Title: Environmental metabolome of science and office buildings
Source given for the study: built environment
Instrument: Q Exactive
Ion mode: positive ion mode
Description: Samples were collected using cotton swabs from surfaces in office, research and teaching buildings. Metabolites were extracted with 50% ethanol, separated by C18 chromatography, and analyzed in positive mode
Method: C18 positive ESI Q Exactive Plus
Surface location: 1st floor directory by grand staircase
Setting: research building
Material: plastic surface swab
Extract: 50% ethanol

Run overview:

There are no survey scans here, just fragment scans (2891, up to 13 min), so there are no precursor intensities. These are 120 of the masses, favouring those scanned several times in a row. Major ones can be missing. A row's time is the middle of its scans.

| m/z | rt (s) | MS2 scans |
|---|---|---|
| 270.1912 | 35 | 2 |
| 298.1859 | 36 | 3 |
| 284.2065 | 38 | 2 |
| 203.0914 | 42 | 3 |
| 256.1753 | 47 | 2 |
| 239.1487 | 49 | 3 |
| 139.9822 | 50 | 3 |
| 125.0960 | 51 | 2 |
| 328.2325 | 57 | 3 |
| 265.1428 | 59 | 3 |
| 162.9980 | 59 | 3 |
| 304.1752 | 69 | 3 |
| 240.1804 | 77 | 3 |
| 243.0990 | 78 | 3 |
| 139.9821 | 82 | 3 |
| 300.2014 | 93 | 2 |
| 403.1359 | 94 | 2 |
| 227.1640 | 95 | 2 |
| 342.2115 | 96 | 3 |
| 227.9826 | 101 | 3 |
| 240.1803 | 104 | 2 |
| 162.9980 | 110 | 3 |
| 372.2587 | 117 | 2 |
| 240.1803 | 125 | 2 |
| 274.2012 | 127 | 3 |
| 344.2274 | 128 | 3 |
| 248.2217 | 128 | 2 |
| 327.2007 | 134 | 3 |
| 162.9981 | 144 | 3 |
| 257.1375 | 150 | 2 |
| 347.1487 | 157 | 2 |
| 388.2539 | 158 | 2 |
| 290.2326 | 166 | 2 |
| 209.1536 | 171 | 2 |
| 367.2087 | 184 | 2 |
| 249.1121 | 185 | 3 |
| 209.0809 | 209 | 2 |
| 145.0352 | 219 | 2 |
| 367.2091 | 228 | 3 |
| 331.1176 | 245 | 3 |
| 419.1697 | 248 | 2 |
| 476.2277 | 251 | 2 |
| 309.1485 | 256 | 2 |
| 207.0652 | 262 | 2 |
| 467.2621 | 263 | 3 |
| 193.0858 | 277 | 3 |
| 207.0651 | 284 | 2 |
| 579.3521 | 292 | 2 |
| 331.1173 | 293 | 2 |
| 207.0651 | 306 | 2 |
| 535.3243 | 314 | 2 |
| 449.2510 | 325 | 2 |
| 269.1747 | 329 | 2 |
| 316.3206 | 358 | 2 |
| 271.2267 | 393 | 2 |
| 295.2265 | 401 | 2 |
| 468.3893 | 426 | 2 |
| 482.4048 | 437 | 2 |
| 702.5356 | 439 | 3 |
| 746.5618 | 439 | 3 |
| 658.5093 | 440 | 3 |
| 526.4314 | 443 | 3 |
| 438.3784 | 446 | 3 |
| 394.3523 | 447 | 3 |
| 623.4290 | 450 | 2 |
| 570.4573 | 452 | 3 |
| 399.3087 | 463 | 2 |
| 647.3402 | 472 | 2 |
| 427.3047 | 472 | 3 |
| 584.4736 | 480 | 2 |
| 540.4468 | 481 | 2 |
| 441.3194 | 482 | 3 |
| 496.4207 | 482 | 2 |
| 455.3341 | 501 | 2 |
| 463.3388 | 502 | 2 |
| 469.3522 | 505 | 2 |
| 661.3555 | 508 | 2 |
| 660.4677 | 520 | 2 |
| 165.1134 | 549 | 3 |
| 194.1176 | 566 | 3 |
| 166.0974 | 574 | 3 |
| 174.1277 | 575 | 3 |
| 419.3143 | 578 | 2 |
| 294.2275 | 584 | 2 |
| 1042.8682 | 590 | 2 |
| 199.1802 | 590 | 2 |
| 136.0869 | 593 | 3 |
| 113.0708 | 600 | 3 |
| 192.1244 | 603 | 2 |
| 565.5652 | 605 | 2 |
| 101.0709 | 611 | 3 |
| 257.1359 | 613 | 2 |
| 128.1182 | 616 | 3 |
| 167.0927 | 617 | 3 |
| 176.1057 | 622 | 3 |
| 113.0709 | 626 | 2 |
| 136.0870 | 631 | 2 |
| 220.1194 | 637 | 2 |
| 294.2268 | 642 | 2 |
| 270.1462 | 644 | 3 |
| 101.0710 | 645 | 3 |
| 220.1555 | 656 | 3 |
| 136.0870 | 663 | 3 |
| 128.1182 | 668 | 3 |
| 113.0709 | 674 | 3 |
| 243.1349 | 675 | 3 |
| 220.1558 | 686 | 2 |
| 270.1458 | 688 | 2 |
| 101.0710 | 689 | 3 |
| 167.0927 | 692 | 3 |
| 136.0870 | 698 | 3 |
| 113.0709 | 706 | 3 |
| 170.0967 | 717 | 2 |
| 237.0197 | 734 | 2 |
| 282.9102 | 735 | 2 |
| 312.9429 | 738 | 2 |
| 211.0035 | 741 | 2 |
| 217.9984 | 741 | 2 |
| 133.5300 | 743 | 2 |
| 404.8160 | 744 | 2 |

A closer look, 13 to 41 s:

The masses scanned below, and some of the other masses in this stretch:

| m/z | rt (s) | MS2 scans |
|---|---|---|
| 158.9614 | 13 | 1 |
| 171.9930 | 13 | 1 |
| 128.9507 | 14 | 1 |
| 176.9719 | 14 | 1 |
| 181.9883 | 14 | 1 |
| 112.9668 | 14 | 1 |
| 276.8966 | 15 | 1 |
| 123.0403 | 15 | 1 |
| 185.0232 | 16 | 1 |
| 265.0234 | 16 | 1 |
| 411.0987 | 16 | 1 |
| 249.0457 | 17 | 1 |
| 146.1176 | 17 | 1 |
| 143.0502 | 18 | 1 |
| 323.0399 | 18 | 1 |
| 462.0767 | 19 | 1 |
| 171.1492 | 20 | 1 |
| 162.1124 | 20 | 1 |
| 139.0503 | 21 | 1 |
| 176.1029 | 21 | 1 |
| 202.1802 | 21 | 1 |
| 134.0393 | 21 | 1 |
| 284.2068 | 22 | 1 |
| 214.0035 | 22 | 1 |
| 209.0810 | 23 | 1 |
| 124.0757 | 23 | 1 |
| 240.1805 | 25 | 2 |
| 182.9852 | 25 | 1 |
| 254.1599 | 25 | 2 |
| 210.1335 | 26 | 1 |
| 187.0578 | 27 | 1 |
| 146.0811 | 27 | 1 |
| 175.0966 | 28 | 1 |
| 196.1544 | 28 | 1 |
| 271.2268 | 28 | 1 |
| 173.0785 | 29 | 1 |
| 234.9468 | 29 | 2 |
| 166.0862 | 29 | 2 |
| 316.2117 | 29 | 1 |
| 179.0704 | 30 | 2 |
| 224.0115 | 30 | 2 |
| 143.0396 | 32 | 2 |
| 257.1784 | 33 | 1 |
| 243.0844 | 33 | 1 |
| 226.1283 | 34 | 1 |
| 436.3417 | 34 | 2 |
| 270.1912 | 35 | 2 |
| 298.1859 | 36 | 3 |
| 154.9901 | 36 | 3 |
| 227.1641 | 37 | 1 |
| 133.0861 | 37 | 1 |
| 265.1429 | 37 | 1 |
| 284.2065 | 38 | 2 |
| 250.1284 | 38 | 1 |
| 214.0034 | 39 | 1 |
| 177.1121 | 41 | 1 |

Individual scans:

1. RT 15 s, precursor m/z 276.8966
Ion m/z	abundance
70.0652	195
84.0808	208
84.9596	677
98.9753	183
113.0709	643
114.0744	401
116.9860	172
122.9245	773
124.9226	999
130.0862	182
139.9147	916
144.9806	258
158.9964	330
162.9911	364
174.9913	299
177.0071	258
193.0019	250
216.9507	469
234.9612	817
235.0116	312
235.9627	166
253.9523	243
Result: Likely inorganic or metal-containing ion. A better scan would help confirm this.

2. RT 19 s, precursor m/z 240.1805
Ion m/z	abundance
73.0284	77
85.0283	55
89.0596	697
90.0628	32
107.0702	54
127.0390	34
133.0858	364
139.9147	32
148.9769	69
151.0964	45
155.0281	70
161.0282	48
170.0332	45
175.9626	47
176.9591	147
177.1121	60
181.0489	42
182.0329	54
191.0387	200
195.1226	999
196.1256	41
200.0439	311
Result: Tentatively 3,6,9,12-Tetraoxatetradecan-1-ol, CCOCCOCCOCCOCCO (C10H22O5, [M+NH4]+). Class: Organooxygen compounds.
Structure candidates for C10H22O5 [M+NH4]+, most likely first:
3,6,9,12-Tetraoxatetradecan-1-ol, CCOCCOCCOCCOCCO (0.69)
something else (0.31)
Peaks:
195.1226: C8H19O5+ (loss of C2H7N)
177.1121: C8H17O4+
151.0964: C6H15O4+ (loss of C4H11NO)
107.0702: C4H11O3+
89.0596: C4H9O2+
85.0283: C4H5O2+
73.0284: C3H5O2+

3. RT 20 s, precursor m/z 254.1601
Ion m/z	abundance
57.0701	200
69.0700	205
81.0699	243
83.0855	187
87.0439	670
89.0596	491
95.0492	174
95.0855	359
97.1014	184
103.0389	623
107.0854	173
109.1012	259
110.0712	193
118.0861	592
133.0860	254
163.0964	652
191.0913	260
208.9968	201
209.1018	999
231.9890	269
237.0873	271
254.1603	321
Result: Ion formula probably C10H24NO6+. A better scan would help confirm this.
Peaks:
254.1603: precursor
209.1018: C8H17O6+ (loss of C2H7N)
191.0913: C8H15O5+
163.0964: C7H15O4+ (loss of C3H9NO2)
133.0860: C6H13O3+
118.0861: C5H12NO2+
109.1012: C8H13+
107.0854: C8H11+
103.0389: C4H7O3+
97.1014: C7H13+
95.0855: C7H11+
95.0492: C6H7O+
89.0596: C4H9O2+
87.0439: C4H7O2+
83.0855: C6H11+
81.0699: C6H9+
69.0700: C5H9+
57.0701: C4H9+

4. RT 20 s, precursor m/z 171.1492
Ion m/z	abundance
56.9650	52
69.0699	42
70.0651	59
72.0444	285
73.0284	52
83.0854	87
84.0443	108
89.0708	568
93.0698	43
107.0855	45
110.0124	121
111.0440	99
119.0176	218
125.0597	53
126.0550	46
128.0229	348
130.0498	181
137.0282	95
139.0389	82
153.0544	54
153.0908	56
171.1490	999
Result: C9H19N2O+; most likely C9H18N2O as [M+H]+. No structure assigned.

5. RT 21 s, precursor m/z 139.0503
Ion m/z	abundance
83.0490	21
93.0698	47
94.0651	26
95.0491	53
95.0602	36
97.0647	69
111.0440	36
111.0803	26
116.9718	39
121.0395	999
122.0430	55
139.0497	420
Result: C6H7N2O2+; most likely C6H6N2O2 as [M+H]+. No structure assigned.
Structure candidates for C6H6N2O2 [M+H]+, most likely first:
Urocanic acid, O=C(O)C=Cc1cnc[nH]1 (0.47)
2-aminonicotinic acid, Nc1ncccc1C(=O)O (0.08)
something else (0.45)
Peaks:
139.0497: precursor
121.0395: C6H5N2O+ (loss of H2O)

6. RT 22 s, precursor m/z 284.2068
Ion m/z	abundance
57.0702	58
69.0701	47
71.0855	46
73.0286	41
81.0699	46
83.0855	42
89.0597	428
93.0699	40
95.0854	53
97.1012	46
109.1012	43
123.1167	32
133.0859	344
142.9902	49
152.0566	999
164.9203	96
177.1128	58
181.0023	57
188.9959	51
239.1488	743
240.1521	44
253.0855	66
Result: Ion formula probably C12H30NO6+.
Structure candidates for C12H26O6 [M+NH4]+, most likely first:
3,6,9,12,15-Pentaoxaheptadecan-1-ol, CCOCCOCCOCCOCCOCCO (0.26)
something else (0.74)
Peaks:
239.1488: C10H23O6+ (loss of C2H7N)
133.0859: C6H13O3+
109.1012: C8H13+
97.1012: C7H13+
95.0854: C7H11+
93.0699: C7H9+
89.0597: C4H9O2+
83.0855: C6H11+
81.0699: C6H9+
73.0286: C3H5O2+
71.0855: C5H11+
69.0701: C5H9+
57.0702: C4H9+

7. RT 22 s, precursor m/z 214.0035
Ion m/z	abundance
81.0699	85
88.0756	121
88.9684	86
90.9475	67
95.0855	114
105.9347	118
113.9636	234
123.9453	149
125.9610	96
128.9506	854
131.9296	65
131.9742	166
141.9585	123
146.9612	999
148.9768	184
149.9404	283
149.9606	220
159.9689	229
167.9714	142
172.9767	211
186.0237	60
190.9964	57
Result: Likely inorganic or metal-containing ion.

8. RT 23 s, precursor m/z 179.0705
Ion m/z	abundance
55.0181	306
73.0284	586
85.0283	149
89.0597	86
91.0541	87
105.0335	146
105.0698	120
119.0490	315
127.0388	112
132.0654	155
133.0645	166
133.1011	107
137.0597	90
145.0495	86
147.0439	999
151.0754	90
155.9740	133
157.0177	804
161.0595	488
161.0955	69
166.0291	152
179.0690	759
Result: C10H11O3+; most likely C10H10O3 as [M+H]+. No structure assigned.
Structure candidates for C10H10O3 [M+H]+, most likely first:
Methyl 4-hydroxycinnamate, COC(=O)C=Cc1ccc(O)cc1 (0.15)
Coniferyl aldehyde, COc1cc(C=CC=O)ccc1O (0.14)
3-(3-hydroxy-4-methoxyphenyl)prop-2-enal, COc1ccc(C=CC=O)cc1O (0.03)
something else (0.68)
Peaks:
179.0690: precursor
161.0595: C10H9O2+ (loss of H2O)
151.0754: C9H11O2+ (loss of CO)
147.0439: C9H7O2+ (loss of CH4O)
137.0597: C8H9O2+ (loss of C2H2O)
133.0645: C9H9O+ (loss of CH2O2)
127.0388: C6H7O3+ (loss of C4H4)
119.0490: C8H7O+ (loss of C2H4O2)
105.0698: C8H9+ (loss of C2H2O3)
105.0335: C7H5O+ (loss of C3H6O2)
91.0541: C7H7+ (loss of C3H4O3)
85.0283: C4H5O2+ (loss of C6H6O)
73.0284: C3H5O2+
55.0181: C3H3O+

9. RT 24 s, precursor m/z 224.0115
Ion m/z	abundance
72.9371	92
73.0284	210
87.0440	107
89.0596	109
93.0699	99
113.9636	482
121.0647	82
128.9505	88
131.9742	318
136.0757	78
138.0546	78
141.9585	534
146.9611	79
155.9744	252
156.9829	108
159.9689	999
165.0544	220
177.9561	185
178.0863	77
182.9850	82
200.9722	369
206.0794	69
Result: Reads as iron adduct ion (FeC7H10N3O2+).

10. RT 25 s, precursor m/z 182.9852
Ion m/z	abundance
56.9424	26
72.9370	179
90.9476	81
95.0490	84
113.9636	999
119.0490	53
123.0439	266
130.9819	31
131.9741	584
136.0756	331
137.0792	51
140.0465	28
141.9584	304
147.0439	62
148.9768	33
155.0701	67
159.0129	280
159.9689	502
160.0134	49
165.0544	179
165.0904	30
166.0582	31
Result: Reads as iron adduct ion (FeC5H7N2O2+).

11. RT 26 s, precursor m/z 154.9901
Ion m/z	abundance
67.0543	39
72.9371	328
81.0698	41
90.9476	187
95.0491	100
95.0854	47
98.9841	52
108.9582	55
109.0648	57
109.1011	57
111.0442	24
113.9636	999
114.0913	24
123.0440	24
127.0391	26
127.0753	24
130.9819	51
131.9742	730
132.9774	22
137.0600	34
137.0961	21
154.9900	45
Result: Likely inorganic or metal-containing ion.

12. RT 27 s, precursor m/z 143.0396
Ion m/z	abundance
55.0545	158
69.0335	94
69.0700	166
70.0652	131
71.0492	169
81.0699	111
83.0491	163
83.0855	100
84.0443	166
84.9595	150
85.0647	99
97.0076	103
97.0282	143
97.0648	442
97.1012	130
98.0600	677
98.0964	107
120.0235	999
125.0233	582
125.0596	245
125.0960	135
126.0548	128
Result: Low-mass fragments fit 98.0600 C5H8NO+, 97.0648 C6H9O+, 84.0443 C4H6NO+, 83.0491 C5H7O+, 81.0699 C6H9+, 71.0492 C4H7O+, 70.0652 C4H8N+, 69.0700 C5H9+, 69.0335 C4H5O+.

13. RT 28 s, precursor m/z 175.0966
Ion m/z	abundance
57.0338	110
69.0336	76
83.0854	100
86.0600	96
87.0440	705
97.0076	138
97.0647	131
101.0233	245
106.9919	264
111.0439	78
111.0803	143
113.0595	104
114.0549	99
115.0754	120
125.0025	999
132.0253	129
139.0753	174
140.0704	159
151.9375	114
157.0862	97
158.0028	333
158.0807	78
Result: C8H15O4+; most likely C8H14O4 as [M+H]+. No structure assigned. Much of the strong signal is not assigned to this ion.

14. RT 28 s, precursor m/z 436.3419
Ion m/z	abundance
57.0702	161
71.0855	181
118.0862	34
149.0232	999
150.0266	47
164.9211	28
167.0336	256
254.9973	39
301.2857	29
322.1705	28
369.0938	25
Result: C26H46NO4+; most likely C26H42O4 as [M+NH4]+. No structure assigned. Class: Benzene and substituted derivatives.
Structure candidates for C26H42O4 [M+NH4]+, most likely first:
Dinonyl phthalate, CCCCCCCCCOC(=O)c1ccccc1C(=O)OCCCCCCCCC (0.11)
Octyl decyl phthalate, CCCCCCCCCCOC(=O)c1ccccc1C(=O)OCCCCCCCC (0.05)
1-O-heptyl 2-O-undecyl benzene-1,2-dicarboxylate, CCCCCCCCCCCOC(=O)c1ccccc1C(=O)OCCCCCCC (0.04)
bis(2-ethylheptyl) benzene-1,2-dicarboxylate, CCCCCC(CC)COC(=O)c1ccccc1C(=O)OCC(CC)CCCCC (0.03)
something else (0.77)
Peaks:
167.0336: C8H7O4+
149.0232: C8H5O3+
71.0855: C5H11+
57.0702: C4H9+

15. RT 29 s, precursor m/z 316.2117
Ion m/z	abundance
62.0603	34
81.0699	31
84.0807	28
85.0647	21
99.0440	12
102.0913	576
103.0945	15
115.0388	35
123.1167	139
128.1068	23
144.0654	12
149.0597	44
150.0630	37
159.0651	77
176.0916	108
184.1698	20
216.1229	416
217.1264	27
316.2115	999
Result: Tentatively COC(=O)CCC(=O)OCCN1C(C)(C)CC(O)CC1(C)C (C16H29NO5, [M+H]+). Class: Fatty Acyls.
Structure candidates for C16H29NO5 [M+H]+, most likely first:
COC(=O)CCC(=O)OCCN1C(C)(C)CC(O)CC1(C)C (0.62)
C=C(CC(=O)OC)OOCCN1C(C)(C)CC(O)CC1(C)C (0.07)
COC(=O)CCC(=O)OCCN1C(C)(C)CCC(O)C1(C)C (0.05)
something else (0.26)
Peaks:
316.2115: precursor
216.1229: C10H18NO4+
176.0916: C7H14NO4+
159.0651: C7H11O4+
149.0597: C9H9O2+
123.1167: C9H15+
115.0388: C5H7O3+
102.0913: C5H12NO+
84.0807: C5H10N+
81.0699: C6H9+
62.0603: C2H8NO+

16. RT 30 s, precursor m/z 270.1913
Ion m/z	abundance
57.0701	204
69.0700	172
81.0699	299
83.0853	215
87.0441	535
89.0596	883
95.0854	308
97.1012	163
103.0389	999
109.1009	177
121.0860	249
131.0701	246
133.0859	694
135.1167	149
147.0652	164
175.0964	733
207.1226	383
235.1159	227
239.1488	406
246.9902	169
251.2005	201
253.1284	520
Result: Mass differences fit CH5N to 239.1488. Low-mass fragments fit 121.0860 C5H13O3+, 69.0700 C5H9+, 57.0701 C4H9+.

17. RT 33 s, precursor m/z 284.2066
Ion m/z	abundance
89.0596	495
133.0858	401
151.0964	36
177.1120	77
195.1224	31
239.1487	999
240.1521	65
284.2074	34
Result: Tentatively 3,6,9,12,15-Pentaoxaheptadecan-1-ol, CCOCCOCCOCCOCCOCCO (C12H26O6, [M+NH4]+). Class: Organooxygen compounds.
Structure candidates for C12H26O6 [M+NH4]+, most likely first:
3,6,9,12,15-Pentaoxaheptadecan-1-ol, CCOCCOCCOCCOCCOCCO (0.55)
something else (0.45)
Peaks:
284.2074: precursor
239.1487: C10H23O6+ (loss of C2H7N)
133.0858: C6H13O3+
89.0596: C4H9O2+

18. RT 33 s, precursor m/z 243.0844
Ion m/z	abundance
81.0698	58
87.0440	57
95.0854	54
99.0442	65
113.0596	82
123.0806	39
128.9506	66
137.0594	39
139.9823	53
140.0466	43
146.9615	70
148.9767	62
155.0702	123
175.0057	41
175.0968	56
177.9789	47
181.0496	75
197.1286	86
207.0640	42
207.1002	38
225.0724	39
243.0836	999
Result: Ion formula probably C9H16NaO6+. Another ion of the same compound would help confirm this.
Peaks:
243.0836: precursor
225.0724: C9H14NaO5+ (loss of H2O)
175.0968: C8H15O4+ (loss of CHNaO2)
155.0702: C8H11O3+
140.0466: C7H8O3+•
137.0594: C8H9O2+
123.0806: C8H11O+
113.0596: C6H9O2+
99.0442: C5H7O2+
95.0854: C7H11+
87.0440: C4H7O2+
81.0698: C6H9+

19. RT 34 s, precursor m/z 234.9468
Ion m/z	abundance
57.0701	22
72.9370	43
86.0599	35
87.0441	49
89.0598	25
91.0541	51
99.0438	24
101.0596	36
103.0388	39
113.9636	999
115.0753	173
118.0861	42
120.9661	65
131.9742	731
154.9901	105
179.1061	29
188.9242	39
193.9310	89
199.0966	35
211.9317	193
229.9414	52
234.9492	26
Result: Reads as iron adduct ion (FeC4H7N2O4S+).

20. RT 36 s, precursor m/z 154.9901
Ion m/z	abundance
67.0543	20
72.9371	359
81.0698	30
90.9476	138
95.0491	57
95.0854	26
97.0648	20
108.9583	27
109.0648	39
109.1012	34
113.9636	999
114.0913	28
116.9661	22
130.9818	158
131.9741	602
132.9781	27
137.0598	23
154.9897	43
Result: Likely inorganic or metal-containing ion.

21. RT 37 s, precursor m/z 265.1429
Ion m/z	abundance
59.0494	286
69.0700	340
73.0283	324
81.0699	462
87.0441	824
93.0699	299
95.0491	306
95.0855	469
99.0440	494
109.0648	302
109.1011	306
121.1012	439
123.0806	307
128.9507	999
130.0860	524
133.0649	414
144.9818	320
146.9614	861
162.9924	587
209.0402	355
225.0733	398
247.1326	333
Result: Mass differences fit H2O to 247.1326. Low-mass fragments fit 130.0860 C6H12NO2+, 123.0806 C8H11O+, 121.1012 C9H13+, 109.1011 C8H13+, 109.0648 C7H9O+, 99.0440 C5H7O2+, 95.0855 C7H11+, 95.0491 C6H7O+, 93.0699 C7H9+, 87.0441 C4H7O2+, 81.0699 C6H9+, 73.0283 C3H5O2+, 69.0700 C5H9+, 59.0494 C3H7O+.

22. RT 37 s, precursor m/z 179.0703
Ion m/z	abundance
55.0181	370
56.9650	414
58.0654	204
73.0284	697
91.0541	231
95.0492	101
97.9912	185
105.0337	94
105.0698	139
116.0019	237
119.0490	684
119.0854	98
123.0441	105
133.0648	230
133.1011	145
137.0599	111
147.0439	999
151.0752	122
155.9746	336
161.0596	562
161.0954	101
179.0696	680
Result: Mass differences fit H2O to 161.0596, CH4O to 147.0439, CH2O2 to 133.0648, C2H4O2 to 119.0490. Low-mass fragments fit 137.0599 C8H9O2+, 123.0441 C7H7O2+, 119.0854 C9H11+, 105.0698 C8H9+, 95.0492 C6H7O+, 91.0541 C7H7+, 73.0284 C3H5O2+, 58.0654 C3H8N+, 55.0181 C3H3O+.

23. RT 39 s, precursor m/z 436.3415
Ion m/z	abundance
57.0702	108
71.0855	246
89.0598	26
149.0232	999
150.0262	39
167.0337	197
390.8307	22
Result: C26H46NO4+; most likely C26H42O4 as [M+NH4]+. No structure assigned. Class: Benzene and substituted derivatives.
Structure candidates for C26H42O4 [M+NH4]+, most likely first:
Dinonyl phthalate, CCCCCCCCCOC(=O)c1ccccc1C(=O)OCCCCCCCCC (0.11)
Octyl decyl phthalate, CCCCCCCCCCOC(=O)c1ccccc1C(=O)OCCCCCCCC (0.05)
1-O-heptyl 2-O-undecyl benzene-1,2-dicarboxylate, CCCCCCCCCCCOC(=O)c1ccccc1C(=O)OCCCCCCC (0.04)
bis(2-ethylheptyl) benzene-1,2-dicarboxylate, CCCCCC(CC)COC(=O)c1ccccc1C(=O)OCC(CC)CCCCC (0.03)
something else (0.77)
Peaks:
167.0337: C8H7O4+
149.0232: C8H5O3+
71.0855: C5H11+
57.0702: C4H9+

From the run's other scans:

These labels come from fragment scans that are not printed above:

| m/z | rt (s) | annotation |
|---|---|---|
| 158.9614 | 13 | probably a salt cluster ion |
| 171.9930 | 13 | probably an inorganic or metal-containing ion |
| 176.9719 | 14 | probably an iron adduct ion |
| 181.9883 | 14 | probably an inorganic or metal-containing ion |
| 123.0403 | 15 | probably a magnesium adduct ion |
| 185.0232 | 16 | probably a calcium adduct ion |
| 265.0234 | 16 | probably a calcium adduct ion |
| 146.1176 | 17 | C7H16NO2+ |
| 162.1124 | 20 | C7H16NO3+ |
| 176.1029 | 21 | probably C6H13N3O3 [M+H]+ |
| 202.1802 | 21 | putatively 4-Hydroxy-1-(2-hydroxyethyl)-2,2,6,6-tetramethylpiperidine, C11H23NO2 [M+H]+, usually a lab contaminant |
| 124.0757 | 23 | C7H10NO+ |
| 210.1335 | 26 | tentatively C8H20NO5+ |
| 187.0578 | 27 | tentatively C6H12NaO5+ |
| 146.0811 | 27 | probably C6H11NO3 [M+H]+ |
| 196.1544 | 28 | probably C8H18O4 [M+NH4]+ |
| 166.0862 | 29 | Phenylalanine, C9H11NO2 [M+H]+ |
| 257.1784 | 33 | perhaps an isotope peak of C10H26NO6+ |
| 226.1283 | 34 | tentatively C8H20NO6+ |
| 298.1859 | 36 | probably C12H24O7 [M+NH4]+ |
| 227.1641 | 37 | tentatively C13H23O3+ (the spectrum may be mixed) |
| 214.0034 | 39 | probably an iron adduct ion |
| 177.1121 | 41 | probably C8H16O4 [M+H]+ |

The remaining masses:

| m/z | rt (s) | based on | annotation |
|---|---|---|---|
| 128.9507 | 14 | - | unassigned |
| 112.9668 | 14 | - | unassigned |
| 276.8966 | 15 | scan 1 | probably an inorganic or metal-containing ion |
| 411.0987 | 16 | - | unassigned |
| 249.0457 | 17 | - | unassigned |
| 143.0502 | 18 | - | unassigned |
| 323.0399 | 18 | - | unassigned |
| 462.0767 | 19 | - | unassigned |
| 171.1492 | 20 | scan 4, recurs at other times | probably C9H18N2O [M+H]+ (perhaps background, or a peak's tail) |
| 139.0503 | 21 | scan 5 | probably C6H6N2O2 [M+H]+ |
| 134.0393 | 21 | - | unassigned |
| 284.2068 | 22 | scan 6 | tentatively C12H30NO6+ |
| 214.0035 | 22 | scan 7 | probably an inorganic or metal-containing ion |
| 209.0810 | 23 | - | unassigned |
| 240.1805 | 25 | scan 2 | tentatively 3,6,9,12-Tetraoxatetradecan-1-ol, C10H22O5 [M+NH4]+, usually a lab contaminant |
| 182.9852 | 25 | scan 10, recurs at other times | probably an iron adduct ion (perhaps background, or a peak's tail) |
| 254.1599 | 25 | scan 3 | tentatively C10H24NO6+ |
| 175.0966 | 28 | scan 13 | probably C8H14O4 [M+H]+ (the spectrum may be mixed) |
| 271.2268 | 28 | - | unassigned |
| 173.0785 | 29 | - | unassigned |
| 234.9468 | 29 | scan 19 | probably an iron adduct ion |
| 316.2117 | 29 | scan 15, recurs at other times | tentatively COC(=O)CCC(=O)OCCN1C(C)(C)CC(O)CC1(C)C, C16H29NO5 [M+H]+, usually a lab contaminant (perhaps background, or a peak's tail) |
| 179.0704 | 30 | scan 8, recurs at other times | probably C10H10O3 [M+H]+ (perhaps background, or a peak's tail) |
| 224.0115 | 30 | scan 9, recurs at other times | probably an iron adduct ion (perhaps background, or a peak's tail) |
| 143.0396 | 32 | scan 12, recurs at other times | unassigned (perhaps background, or a peak's tail) |
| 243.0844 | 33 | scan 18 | tentatively C9H16NaO6+ |
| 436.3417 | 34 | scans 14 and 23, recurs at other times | probably C26H42O4 [M+NH4]+ (perhaps background, or a peak's tail) |
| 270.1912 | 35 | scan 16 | unassigned |
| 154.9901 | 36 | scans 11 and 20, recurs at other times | probably an inorganic or metal-containing ion (perhaps background, or a peak's tail) |
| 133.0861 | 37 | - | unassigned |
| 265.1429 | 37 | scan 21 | unassigned |
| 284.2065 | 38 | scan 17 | tentatively 3,6,9,12,15-Pentaoxaheptadecan-1-ol, C12H26O6 [M+NH4]+, usually a lab contaminant |
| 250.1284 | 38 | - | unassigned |